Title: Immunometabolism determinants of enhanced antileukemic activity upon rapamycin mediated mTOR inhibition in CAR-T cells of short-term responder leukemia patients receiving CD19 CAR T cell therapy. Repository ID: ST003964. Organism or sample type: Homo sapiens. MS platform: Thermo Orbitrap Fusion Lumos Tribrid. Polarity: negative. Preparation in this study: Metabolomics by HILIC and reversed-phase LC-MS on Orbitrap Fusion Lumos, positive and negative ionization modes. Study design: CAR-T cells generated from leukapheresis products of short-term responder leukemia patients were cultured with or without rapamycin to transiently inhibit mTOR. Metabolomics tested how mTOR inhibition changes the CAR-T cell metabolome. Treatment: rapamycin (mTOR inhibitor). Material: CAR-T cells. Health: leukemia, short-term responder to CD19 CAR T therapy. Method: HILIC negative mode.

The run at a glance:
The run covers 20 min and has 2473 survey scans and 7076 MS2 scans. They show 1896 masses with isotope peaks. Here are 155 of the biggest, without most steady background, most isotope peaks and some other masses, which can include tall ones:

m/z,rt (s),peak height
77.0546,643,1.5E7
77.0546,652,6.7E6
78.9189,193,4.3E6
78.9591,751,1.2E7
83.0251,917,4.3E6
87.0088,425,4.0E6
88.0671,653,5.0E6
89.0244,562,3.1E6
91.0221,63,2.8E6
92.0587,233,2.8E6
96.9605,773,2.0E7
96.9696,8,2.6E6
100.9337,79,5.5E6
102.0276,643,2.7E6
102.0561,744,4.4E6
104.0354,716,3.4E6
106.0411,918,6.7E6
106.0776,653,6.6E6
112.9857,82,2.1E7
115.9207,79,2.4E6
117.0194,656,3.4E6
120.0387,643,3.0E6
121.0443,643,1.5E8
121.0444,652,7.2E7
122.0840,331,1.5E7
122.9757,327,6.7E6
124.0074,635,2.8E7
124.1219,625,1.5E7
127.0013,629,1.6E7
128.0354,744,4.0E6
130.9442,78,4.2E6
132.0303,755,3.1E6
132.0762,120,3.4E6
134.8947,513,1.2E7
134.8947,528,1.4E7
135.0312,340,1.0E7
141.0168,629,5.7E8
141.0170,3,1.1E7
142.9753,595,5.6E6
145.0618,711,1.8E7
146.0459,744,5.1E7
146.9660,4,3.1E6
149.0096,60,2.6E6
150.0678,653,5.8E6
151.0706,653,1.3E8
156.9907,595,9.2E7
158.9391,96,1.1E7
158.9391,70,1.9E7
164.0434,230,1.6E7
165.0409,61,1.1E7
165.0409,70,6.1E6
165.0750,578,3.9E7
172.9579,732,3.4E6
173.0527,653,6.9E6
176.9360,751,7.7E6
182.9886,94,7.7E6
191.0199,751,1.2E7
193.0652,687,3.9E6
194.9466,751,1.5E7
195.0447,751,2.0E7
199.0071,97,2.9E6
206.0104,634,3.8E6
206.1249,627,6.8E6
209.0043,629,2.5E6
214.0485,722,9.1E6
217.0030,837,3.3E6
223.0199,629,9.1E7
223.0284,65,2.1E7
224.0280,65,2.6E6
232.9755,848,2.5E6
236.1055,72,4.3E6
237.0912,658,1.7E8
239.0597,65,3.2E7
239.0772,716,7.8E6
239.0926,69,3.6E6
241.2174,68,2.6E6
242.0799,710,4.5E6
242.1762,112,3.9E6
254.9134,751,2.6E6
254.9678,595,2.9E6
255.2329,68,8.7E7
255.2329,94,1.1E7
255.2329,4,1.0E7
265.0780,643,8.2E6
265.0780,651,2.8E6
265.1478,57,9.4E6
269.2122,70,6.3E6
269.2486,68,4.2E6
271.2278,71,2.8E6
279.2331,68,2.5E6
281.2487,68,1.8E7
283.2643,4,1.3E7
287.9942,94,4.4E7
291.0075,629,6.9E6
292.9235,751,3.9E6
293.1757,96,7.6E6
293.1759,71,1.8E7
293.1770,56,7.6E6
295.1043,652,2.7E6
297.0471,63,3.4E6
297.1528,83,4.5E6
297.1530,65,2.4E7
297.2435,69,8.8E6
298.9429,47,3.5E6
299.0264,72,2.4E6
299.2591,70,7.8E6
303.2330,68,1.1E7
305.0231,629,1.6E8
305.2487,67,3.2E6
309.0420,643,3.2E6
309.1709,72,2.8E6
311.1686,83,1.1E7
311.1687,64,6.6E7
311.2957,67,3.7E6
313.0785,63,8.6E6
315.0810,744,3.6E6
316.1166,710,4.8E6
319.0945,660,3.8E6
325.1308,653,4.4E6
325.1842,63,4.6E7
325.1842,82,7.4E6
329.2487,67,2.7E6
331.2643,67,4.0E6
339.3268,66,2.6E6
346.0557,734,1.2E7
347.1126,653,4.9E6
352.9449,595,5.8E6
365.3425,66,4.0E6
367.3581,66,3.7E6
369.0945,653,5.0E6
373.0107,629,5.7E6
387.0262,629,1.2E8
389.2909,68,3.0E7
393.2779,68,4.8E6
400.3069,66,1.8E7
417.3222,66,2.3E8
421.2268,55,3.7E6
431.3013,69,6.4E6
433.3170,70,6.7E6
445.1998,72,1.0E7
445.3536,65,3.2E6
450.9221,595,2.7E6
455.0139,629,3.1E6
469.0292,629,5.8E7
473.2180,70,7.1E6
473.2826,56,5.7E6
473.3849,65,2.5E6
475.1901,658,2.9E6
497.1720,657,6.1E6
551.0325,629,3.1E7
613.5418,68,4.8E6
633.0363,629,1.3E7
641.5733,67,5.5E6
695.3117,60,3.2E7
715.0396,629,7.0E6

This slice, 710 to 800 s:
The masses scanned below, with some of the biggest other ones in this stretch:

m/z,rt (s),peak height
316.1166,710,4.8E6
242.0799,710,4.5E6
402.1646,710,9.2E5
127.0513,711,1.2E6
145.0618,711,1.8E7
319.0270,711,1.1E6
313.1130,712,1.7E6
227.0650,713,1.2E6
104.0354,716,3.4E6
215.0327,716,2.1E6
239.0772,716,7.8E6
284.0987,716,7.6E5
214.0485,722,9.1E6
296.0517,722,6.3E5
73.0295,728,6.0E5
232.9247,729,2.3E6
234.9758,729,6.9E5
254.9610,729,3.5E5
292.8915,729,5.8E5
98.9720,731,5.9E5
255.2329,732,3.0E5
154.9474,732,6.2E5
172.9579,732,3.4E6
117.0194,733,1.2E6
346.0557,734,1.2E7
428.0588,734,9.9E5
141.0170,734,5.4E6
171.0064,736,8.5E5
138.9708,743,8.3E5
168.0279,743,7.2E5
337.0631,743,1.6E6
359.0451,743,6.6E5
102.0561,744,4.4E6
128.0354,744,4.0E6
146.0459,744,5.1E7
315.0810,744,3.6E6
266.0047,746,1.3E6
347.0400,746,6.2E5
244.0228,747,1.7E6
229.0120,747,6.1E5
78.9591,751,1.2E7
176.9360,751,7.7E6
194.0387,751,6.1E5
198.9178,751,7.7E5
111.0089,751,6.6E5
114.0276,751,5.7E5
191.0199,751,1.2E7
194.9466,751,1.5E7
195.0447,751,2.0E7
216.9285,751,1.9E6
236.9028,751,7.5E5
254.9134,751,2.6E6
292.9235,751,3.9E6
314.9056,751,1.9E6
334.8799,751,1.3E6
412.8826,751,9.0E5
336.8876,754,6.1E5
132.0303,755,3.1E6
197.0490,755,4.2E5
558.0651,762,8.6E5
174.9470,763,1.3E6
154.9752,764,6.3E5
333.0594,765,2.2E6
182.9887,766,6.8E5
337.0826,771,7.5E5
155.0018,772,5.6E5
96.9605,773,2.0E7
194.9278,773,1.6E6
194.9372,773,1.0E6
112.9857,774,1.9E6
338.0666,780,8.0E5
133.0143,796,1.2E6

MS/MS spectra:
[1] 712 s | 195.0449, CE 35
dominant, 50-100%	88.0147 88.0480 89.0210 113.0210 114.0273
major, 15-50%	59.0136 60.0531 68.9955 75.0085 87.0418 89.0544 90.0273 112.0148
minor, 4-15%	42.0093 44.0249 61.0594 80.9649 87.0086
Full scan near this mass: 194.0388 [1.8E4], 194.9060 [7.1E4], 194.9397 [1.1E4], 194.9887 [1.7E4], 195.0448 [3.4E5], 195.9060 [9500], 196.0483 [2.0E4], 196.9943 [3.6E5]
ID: Low-mass fragments fit 87.0086 C3H3O3-, 75.0085 C2H3O3-, 59.0136 C2H3O2-. No formula scored well. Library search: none.

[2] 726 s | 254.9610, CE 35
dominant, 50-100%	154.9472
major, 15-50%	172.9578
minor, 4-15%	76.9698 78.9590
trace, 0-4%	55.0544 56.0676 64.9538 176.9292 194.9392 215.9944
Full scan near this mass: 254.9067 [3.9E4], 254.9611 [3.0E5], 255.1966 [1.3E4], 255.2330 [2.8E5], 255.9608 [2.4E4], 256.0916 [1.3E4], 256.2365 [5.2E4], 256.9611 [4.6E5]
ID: Reads as inorganic or metal-containing ion. The spectrum may be mixed.

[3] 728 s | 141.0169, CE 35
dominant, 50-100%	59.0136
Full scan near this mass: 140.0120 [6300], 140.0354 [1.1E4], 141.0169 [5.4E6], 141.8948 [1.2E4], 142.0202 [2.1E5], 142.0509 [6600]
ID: Reads as salt cluster ion (C4H6O4Na-). This scan alone may not settle the call.

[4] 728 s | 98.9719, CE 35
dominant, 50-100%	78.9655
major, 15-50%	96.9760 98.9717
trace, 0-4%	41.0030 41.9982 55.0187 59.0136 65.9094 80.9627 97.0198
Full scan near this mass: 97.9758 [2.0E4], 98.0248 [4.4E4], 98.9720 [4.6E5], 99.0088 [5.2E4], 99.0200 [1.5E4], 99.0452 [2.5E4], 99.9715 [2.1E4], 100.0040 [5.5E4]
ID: Reads as inorganic or metal-containing ion.

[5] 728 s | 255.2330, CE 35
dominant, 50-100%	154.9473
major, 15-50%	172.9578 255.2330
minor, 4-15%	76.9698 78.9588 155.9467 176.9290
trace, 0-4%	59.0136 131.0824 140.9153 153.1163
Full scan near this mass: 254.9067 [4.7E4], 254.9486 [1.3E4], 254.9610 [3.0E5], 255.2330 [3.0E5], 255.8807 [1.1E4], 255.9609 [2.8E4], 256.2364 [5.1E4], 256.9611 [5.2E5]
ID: The ion is C16H31O2-. Much of the strong signal is not assigned to this ion. The spectrum may be mixed.

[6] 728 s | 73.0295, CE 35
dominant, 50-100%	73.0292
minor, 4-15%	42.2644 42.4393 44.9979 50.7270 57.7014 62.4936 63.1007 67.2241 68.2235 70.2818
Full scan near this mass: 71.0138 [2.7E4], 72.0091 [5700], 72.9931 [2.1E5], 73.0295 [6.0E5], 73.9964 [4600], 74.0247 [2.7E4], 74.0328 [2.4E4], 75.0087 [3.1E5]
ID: The ion is C3H5O2-. This scan alone may not settle the call.

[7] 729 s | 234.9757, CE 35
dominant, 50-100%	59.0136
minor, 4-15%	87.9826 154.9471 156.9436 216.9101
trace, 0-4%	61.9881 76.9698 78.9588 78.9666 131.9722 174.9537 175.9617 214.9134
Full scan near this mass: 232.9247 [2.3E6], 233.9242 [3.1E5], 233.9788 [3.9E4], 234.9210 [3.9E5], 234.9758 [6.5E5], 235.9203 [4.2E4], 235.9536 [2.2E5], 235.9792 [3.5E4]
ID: Low-mass fragments fit 59.0136 C2H3O2-. Candidate ion formulas, none certain: C6H4ClN2O6- 0.26. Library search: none.

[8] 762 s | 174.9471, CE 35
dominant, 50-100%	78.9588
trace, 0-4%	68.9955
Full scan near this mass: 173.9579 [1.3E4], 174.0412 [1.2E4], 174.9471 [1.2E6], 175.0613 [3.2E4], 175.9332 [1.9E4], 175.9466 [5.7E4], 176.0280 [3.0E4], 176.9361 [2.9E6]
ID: Reads as inorganic or metal-containing ion. This scan alone may not settle the call.

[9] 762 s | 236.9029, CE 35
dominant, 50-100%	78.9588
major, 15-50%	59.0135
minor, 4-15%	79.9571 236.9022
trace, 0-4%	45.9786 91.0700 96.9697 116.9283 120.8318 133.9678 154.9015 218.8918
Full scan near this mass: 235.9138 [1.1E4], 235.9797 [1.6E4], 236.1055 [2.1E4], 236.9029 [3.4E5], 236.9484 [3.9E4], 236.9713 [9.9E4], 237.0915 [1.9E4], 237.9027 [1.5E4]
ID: Reads as inorganic or metal-containing ion.

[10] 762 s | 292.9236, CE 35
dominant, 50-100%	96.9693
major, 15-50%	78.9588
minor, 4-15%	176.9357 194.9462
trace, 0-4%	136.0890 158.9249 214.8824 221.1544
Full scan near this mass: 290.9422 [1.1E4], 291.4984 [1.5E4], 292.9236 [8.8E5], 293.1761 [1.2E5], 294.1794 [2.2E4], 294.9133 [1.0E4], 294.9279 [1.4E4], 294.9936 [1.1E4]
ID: Reads as inorganic or metal-containing ion.

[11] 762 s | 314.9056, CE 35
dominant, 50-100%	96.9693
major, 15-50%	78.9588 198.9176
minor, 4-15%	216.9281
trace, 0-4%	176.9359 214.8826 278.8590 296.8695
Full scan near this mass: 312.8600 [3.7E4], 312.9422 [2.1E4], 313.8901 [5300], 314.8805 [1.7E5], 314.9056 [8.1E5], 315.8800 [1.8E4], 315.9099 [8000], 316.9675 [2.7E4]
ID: Reads as inorganic or metal-containing ion.

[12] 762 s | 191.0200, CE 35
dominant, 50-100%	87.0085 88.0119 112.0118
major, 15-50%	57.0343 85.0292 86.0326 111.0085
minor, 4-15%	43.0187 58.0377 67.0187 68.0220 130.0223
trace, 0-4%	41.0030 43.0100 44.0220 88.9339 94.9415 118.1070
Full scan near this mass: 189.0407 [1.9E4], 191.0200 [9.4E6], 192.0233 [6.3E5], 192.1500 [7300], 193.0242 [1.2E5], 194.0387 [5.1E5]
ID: The ion is C6H7O7-. Much of the strong signal is not assigned to this ion.

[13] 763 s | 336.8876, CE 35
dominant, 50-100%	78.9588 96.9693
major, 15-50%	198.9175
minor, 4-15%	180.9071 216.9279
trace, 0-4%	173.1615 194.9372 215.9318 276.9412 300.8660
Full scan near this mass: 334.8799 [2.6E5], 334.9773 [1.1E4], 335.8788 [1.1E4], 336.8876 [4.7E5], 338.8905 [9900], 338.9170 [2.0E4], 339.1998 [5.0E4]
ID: Reads as inorganic or metal-containing ion.

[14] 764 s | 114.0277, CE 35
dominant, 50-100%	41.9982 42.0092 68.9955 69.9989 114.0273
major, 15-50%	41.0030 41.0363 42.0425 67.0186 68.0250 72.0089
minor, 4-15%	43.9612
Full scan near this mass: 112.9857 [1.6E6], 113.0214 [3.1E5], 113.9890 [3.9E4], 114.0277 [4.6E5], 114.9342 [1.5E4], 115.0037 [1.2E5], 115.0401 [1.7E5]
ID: No formula scored well. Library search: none.

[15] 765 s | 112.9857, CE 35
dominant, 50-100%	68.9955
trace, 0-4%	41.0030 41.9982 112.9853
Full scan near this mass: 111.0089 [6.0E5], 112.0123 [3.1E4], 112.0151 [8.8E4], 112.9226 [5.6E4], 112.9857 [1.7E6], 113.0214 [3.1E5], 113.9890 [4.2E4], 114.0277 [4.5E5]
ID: Likely Trifluoroacetic acid, O=C(O)C(F)(F)F (C2HF3O2, [M-H]-).
Fragment ions: 68.9955 CF3- (CO2 lost); 112.9853 C2F3O2- (precursor)
Ranked candidates for C2HF3O2 [M-H]-: 0.82 Trifluoroacetic acid, O=C(O)C(F)(F)F; 0.18 other

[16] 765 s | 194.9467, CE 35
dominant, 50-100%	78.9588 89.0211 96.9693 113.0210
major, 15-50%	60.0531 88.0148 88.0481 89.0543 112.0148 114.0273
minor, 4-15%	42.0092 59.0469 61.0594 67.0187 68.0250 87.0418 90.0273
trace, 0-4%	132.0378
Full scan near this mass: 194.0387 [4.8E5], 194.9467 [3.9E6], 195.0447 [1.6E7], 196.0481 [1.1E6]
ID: Reads as inorganic or metal-containing ion. This scan alone may not settle the call. The spectrum may be mixed.

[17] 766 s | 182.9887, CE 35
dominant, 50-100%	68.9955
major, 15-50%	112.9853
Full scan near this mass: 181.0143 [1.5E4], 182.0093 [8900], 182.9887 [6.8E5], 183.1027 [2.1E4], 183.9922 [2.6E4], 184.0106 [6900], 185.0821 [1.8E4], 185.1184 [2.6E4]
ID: The ion is C3HF6O2-. This scan alone may not settle the call.
Fragment ions: 68.9955 CF3-; 112.9853 C2F3O2- (CHF3 lost)

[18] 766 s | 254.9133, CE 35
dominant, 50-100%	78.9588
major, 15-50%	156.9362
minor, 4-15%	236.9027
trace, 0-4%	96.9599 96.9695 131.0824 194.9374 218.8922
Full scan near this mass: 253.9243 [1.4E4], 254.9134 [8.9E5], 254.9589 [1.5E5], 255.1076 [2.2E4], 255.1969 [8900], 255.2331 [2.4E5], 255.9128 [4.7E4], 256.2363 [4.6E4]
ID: Reads as inorganic or metal-containing ion.

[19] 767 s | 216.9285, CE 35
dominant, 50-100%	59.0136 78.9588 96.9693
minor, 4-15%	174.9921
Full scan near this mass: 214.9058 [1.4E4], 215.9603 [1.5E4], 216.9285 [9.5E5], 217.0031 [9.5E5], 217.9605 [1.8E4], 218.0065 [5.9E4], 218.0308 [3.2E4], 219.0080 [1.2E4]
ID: Reads as inorganic or metal-containing ion. This scan alone may not settle the call. The spectrum may be mixed.

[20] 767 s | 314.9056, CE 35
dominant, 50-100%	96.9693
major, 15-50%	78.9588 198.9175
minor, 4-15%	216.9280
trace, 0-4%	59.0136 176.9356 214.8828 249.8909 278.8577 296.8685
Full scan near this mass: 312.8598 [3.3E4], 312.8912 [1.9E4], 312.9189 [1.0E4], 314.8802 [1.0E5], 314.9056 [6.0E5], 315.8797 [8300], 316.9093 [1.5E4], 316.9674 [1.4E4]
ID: Reads as inorganic or metal-containing ion.

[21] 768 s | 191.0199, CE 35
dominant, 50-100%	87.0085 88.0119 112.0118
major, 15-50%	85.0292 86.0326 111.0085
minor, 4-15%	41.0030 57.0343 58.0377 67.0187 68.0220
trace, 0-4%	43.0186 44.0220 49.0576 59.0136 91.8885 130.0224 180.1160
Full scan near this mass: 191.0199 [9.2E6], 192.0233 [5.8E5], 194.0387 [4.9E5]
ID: The ion is C6H7O7-. Much of the strong signal is not assigned to this ion.

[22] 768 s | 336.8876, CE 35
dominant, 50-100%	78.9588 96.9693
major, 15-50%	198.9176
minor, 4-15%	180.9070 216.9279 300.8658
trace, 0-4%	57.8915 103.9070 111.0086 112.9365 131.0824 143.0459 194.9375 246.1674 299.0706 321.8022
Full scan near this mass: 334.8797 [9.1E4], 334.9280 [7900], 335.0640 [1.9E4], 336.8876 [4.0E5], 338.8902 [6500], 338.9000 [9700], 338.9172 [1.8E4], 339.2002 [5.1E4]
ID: Reads as inorganic or metal-containing ion.

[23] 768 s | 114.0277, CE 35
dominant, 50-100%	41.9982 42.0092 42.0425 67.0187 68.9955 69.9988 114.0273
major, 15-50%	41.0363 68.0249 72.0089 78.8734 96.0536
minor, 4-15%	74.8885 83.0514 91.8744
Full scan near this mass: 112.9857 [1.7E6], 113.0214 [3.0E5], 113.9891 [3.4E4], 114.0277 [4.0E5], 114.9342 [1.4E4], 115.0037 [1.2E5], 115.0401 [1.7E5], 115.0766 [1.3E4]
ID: No formula scored well. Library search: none.

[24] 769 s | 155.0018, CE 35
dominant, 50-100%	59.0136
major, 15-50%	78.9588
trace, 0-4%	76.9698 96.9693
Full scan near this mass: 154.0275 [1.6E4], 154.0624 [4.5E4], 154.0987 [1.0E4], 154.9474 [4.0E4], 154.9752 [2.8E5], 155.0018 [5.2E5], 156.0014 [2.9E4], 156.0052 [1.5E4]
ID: Reads as inorganic or metal-containing ion. This scan alone may not settle the call.

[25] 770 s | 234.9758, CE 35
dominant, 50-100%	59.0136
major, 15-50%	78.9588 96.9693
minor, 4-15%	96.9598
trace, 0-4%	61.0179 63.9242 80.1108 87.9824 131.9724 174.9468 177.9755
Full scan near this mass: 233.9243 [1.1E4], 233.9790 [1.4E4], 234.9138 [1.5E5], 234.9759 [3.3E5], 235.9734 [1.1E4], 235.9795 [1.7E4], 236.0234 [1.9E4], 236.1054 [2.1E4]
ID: Low-mass fragments fit 59.0136 C2H3O2-. Candidate ion formulas, none certain: C6H4ClN2O6- 0.32. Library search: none.

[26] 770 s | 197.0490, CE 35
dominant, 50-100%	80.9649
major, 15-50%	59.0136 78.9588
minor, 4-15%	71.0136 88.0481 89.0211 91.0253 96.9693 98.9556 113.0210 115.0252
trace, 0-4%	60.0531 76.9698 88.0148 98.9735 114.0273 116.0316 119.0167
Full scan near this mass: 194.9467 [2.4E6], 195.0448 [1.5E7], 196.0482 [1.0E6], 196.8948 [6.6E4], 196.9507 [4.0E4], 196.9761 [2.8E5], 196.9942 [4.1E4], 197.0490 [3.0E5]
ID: Ion formula probably C6H13O5S-. The spectrum may be mixed.
Fragment ions: 59.0136 C2H3O2-; 71.0136 C3H3O2-; 80.9649 HO3S-

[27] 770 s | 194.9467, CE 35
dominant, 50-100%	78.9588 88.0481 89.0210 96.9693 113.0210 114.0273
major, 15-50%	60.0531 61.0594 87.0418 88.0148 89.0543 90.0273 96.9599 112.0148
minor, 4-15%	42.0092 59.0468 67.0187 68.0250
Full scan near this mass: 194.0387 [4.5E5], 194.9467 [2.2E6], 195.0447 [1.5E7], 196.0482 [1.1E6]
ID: The ion at 96.9693 would be the monomer if this is a proton-bound dimer. Precursor loses H3PO4 to 96.9693. No formula scored well. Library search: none. The spectrum may be mixed.

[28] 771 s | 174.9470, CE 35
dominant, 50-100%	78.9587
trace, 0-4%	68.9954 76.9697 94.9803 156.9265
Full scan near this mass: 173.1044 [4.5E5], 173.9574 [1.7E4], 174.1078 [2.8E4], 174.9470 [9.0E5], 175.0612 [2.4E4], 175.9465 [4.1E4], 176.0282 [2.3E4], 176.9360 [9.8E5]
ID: Reads as inorganic or metal-containing ion. This scan alone may not settle the call.

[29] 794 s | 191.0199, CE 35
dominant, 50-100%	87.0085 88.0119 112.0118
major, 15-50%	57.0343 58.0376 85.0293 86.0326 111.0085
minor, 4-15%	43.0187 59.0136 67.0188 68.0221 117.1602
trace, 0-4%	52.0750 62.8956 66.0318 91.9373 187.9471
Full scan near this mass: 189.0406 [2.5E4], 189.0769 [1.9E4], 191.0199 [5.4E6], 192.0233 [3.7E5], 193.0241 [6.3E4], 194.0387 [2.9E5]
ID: The ion is C6H7O7-. Much of the strong signal is not assigned to this ion.

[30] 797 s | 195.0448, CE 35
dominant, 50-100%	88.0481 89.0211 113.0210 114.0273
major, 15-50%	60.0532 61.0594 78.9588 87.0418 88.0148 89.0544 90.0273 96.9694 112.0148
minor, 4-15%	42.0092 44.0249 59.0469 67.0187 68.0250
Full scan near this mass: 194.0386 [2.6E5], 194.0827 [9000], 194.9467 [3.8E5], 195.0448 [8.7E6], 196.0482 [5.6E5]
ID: Low-mass fragments fit 68.0250 C2H2N3-. No formula scored well. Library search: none.

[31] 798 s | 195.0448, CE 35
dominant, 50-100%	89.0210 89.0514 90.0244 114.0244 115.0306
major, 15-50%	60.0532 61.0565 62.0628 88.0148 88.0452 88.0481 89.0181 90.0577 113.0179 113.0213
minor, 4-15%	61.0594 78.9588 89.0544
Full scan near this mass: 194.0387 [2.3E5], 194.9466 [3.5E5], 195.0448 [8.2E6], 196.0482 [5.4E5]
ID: No formula scored well. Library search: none.

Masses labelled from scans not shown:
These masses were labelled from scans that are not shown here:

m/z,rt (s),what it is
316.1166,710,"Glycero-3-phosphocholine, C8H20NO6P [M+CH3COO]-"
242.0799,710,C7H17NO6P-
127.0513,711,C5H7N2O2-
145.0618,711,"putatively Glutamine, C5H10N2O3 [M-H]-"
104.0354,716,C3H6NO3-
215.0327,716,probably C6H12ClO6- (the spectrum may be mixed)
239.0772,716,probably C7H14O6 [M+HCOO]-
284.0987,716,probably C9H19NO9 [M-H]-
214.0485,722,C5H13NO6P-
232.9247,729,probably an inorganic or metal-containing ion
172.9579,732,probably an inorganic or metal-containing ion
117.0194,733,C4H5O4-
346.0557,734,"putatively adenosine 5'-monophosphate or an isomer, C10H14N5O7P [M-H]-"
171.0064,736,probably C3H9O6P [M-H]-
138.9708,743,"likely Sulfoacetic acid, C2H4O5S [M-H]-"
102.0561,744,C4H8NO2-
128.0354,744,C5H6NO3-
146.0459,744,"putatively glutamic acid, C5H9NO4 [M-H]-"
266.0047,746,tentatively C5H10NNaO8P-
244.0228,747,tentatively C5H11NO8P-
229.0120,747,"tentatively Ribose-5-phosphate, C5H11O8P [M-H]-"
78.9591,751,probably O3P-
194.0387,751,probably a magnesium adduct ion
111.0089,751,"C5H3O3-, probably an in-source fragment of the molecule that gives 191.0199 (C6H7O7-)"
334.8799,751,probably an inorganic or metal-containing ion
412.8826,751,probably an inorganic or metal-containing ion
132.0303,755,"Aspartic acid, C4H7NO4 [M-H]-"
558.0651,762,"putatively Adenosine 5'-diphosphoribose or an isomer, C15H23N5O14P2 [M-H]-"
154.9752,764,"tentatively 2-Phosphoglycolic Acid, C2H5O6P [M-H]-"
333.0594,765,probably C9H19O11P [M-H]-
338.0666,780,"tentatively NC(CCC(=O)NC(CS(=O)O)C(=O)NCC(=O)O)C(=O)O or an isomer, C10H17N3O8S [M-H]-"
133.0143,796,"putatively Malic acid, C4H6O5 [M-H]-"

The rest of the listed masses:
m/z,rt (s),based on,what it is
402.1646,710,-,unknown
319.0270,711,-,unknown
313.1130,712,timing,probably [2M+Na-2H]- of the molecule that gives 145.0618 (putatively Glutamine)
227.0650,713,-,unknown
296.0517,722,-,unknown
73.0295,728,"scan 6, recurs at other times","probably C3H5O2- (perhaps background, or a peak's tail)"
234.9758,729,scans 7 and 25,unknown
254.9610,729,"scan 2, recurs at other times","probably an inorganic or metal-containing ion (perhaps background, or a peak's tail)"
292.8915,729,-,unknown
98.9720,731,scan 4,probably an inorganic or metal-containing ion
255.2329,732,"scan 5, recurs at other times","probably C16H31O2- (the spectrum may be mixed) (perhaps background, or a peak's tail)"
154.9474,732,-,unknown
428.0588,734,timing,probably [M-H+CH3COONa]- of the molecule that gives 346.0557 (putatively adenosine 5'-monophosphate or an isomer)
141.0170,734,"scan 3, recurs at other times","probably a salt cluster ion (perhaps background, or a peak's tail)"
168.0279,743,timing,probably [M+Na-2H]- of the molecule that gives 146.0459 (putatively glutamic acid)
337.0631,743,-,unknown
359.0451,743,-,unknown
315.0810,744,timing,probably [2M+Na-2H]- of the molecule that gives 146.0459 (putatively glutamic acid)
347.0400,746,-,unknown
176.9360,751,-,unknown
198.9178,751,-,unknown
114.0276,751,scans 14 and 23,unknown
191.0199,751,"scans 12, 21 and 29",probably C6H7O7- (the spectrum may be mixed)
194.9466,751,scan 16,probably an inorganic or metal-containing ion
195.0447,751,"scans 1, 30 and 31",unknown
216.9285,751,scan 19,probably an inorganic or metal-containing ion
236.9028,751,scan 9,probably an inorganic or metal-containing ion
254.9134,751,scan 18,probably an inorganic or metal-containing ion
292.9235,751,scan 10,probably an inorganic or metal-containing ion
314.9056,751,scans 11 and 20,probably an inorganic or metal-containing ion
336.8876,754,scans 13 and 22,probably an inorganic or metal-containing ion
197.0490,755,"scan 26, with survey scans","probably an isotope peak of 195.0447, and not the ion that its scan alone suggests"
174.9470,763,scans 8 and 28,probably an inorganic or metal-containing ion
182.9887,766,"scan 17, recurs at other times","probably C3HF6O2- (perhaps background, or a peak's tail)"
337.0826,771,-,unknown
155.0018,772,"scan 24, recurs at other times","probably an inorganic or metal-containing ion (perhaps background, or a peak's tail)"
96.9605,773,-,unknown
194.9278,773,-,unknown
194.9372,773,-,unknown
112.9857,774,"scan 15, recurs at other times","likely Trifluoroacetic acid, C2HF3O2 [M-H]-, usually a lab contaminant (perhaps background, or a peak's tail)"

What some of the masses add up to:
- At 711 s, 2 masses probably come from one molecule, putatively Glutamine (C5H10N2O3): 145.0618 [M-H]- and 313.1130 [2M+Na-2H]-.
- At 734 s, 2 masses probably come from one molecule, putatively adenosine 5'-monophosphate or an isomer (C10H14N5O7P): 346.0557 [M-H]- and 428.0588 [M-H+CH3COONa]-.
- At 744 s, 3 masses probably come from one molecule, putatively glutamic acid (C5H9NO4): 146.0459 [M-H]-, 168.0279 [M+Na-2H]- and 315.0810 [2M+Na-2H]-.